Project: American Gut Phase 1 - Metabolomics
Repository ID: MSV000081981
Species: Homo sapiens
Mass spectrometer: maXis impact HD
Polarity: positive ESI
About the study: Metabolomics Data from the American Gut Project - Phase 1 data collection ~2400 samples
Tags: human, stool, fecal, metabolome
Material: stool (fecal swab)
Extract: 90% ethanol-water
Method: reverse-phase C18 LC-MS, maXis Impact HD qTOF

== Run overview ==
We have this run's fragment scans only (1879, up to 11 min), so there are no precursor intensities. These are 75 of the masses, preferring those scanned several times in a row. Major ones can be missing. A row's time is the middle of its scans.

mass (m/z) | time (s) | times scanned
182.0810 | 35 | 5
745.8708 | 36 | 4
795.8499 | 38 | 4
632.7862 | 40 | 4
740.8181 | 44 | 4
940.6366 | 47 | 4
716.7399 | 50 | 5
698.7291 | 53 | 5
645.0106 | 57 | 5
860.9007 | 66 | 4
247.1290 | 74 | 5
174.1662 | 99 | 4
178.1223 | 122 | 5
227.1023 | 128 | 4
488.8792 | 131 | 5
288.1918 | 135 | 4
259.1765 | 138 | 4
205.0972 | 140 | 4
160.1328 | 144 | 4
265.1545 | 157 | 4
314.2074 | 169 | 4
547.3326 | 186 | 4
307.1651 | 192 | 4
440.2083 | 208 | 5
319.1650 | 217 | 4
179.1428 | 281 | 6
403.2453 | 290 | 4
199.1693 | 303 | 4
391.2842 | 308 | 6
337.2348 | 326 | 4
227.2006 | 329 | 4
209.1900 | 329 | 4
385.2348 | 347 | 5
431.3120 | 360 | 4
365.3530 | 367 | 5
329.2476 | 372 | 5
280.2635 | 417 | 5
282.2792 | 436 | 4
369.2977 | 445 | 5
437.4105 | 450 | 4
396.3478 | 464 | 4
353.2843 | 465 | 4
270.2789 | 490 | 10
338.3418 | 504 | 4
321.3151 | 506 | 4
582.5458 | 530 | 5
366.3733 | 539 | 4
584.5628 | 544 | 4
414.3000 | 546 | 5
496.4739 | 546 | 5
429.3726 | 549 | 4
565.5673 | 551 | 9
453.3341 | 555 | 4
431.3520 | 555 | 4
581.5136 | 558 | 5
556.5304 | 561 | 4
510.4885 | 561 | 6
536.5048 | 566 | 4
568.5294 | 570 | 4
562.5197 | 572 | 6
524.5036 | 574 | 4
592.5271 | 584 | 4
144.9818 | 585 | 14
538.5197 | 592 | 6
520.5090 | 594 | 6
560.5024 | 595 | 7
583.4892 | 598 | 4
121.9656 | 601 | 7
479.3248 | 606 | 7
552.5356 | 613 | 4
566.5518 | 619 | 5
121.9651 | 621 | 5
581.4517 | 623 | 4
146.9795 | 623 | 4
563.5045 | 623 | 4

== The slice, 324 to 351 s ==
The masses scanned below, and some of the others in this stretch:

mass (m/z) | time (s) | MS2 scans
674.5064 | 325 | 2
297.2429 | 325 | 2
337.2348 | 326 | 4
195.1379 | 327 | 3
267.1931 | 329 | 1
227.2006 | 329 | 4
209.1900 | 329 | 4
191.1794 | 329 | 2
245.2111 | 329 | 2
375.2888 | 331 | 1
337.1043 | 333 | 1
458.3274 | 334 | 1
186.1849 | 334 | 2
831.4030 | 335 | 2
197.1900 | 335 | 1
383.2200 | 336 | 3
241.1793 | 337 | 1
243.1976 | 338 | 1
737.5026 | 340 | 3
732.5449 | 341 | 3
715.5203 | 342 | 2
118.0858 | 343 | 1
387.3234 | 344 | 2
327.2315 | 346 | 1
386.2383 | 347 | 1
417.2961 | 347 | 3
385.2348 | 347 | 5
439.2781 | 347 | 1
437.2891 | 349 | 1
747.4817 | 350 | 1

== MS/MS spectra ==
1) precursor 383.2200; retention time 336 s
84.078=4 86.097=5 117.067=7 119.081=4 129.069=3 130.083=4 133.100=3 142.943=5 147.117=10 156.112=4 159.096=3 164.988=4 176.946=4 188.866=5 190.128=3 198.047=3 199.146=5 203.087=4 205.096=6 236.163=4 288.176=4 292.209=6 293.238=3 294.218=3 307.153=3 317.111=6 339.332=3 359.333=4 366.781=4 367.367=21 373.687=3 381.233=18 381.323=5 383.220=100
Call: By mass alone: 156.112 C7H14N3O+, 119.081 C4H11N2O2+. Formula: undetermined. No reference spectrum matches.

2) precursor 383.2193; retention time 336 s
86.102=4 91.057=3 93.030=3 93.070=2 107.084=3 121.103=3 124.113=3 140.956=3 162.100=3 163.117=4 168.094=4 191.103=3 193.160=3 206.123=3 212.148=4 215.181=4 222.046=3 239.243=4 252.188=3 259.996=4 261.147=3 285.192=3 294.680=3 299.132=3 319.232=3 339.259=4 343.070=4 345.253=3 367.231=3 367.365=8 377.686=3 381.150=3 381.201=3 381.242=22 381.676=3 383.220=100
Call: By mass alone: 93.070 C7H9+. Formula: undetermined. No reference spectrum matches.

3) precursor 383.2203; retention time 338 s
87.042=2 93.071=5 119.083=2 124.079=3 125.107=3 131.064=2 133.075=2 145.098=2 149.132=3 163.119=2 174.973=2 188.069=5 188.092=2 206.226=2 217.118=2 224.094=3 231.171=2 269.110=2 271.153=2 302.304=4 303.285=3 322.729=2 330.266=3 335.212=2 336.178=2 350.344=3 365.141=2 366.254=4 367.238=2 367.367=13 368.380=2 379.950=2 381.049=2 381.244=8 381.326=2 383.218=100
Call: By mass alone: 149.132 C11H17+, 133.075 C8H9N2+, 125.107 C7H13N2+. Formula: undetermined. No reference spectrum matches.

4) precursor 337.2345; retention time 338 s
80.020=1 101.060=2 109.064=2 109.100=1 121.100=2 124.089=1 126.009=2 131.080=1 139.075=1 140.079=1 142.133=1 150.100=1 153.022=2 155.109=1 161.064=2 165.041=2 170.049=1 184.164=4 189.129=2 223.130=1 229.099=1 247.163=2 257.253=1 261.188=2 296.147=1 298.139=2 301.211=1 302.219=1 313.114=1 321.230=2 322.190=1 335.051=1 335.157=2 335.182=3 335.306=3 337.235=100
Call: Tentative composition C18H34NaO4+. This ion alone may not settle the call.

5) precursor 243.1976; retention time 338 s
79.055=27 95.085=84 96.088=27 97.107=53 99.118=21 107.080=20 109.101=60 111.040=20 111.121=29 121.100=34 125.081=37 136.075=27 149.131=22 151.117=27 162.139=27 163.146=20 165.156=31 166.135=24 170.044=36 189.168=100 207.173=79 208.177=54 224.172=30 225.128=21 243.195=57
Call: Formula: undetermined. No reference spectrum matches.

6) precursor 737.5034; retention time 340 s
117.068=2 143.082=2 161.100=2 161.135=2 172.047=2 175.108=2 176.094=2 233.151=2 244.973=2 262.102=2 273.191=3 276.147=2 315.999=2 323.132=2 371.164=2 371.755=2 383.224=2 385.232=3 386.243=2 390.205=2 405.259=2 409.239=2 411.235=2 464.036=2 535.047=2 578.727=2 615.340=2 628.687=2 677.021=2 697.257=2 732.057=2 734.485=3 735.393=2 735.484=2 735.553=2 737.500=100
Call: Composition C36H74NaO13+; not identified further. This ion alone may not settle the call.

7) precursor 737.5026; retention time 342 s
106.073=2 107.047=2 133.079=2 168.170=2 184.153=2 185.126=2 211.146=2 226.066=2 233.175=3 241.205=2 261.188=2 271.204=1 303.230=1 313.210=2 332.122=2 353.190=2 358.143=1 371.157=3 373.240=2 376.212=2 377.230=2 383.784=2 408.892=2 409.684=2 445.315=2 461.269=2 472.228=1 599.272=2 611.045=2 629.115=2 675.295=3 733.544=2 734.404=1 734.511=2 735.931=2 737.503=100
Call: Composition C36H74NaO13+; not identified further. This ion alone may not settle the call.

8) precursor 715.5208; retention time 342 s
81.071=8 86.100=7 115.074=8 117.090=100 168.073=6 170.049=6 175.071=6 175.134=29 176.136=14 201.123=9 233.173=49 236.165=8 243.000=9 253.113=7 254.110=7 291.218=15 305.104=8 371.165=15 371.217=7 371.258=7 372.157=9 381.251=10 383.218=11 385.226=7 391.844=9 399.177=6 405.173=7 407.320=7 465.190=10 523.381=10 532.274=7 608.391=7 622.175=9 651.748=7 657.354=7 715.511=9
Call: Composition C36H75O13+; not identified further. This scan alone may not settle the call.

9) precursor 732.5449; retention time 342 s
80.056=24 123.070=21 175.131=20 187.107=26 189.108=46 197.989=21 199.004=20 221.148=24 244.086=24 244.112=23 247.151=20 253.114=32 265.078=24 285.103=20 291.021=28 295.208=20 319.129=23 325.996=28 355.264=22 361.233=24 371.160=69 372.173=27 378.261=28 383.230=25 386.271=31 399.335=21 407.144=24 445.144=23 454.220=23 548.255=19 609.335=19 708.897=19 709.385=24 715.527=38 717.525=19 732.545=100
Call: Tentative composition C36H78NO13+. This scan alone may not settle the call.

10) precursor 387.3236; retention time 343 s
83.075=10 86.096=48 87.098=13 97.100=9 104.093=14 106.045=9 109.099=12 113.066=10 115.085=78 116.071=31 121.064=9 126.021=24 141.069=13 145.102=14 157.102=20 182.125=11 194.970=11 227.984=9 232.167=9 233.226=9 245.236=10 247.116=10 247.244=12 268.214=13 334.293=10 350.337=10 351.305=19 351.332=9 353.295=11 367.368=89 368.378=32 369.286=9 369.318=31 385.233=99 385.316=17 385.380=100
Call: By mass alone: 141.069 C11H9+, 121.064 C8H9O+, 86.096 C5H12N+. Formula: undetermined. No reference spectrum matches.

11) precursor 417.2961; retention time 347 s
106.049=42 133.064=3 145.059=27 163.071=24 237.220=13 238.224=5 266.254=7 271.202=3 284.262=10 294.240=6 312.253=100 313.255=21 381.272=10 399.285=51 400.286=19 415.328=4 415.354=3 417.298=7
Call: C21H41N2O6+; most likely C21H40N2O6 as [M+H]+. No structure assigned.

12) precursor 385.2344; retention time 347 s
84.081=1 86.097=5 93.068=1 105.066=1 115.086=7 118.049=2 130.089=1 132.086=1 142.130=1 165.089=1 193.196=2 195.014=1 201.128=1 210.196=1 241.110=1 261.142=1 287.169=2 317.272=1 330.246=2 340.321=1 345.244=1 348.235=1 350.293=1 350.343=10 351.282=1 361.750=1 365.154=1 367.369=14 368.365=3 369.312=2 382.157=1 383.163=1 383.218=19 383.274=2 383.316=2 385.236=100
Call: By mass alone: 115.086 C5H11N2O+, 84.081 C5H10N+. Formula: undetermined. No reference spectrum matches.

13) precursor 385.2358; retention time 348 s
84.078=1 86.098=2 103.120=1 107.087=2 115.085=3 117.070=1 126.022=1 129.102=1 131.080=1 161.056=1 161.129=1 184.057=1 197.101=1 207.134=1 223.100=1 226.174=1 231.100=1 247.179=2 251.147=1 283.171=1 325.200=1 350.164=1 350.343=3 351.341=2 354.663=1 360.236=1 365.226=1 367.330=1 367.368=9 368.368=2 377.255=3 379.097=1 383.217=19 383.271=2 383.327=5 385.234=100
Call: By mass alone: 129.102 C6H13N2O+, 117.070 C9H9+. Formula: undetermined. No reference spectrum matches.

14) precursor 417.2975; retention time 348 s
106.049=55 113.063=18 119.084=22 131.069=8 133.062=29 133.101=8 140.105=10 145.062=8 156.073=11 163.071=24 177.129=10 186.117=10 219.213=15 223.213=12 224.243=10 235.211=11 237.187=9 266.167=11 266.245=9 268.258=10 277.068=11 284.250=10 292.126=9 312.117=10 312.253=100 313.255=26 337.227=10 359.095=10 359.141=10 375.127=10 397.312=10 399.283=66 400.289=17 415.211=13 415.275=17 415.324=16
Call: C21H41N2O6+; most likely C21H40N2O6 as [M+H]+. No structure assigned. This scan alone may not settle the call. (p = 0.74).
Candidates for C21H40N2O6 [M+H]+, with the chance of each:
- CCCCCCCCCCCCCC(O)CC(=O)NCC(=O)NC(CO)C(=O)O (in silico): 0.12
- CC(C)CCCCCCCCCCC(O)CC(=O)NCC(=O)NC(CO)C(=O)O (in silico): 0.03
- other: 0.85
Peak assignments:
- 106.049 C3H8NO3+
- 119.084 C9H11+
- 131.069 C6H11O3+
- 133.101 C10H13+
- 163.071 C5H11N2O4+
- 312.253 C18H34NO3+
- 399.283 C21H39N2O5+ (H2O lost)

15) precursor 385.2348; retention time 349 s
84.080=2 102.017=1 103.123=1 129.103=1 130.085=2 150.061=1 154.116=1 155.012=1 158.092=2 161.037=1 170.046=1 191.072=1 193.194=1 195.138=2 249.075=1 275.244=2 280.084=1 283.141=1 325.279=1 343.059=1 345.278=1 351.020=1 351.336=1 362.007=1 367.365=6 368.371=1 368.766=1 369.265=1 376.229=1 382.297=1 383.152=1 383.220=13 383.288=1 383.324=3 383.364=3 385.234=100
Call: By mass alone: 130.085 C6H12NO2+, 103.123 C5H15N2+, 84.080 C5H10N+. Formula: undetermined. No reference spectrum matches.

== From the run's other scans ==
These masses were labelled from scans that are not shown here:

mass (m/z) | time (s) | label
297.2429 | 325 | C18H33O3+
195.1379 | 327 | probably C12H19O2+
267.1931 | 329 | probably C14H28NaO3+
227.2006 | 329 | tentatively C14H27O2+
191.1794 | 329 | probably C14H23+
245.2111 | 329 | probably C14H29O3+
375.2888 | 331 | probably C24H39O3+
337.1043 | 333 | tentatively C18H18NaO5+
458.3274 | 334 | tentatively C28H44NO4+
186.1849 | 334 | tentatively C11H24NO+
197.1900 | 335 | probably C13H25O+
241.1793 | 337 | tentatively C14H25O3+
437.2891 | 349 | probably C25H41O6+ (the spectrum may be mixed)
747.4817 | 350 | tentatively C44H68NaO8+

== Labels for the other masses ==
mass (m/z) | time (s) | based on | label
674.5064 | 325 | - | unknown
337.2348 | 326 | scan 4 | tentatively C18H34NaO4+
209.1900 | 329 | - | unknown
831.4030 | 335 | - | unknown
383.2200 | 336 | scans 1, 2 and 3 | unknown
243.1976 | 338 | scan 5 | unknown
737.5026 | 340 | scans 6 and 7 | probably C36H74NaO13+
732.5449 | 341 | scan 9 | tentatively C36H78NO13+
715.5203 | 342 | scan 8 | probably C36H75O13+
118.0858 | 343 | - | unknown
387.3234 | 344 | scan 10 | unknown
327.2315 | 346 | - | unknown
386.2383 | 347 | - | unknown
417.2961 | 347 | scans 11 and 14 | probably C21H40N2O6 [M+H]+
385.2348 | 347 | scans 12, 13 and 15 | unknown
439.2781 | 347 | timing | probably [M+Na]+ of the molecule that gives 417.2961 (C21H40N2O6)

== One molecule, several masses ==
- At 347 s, 2 masses probably come from one molecule, C21H40N2O6: 417.2961 [M+H]+ and 439.2781 [M+Na]+.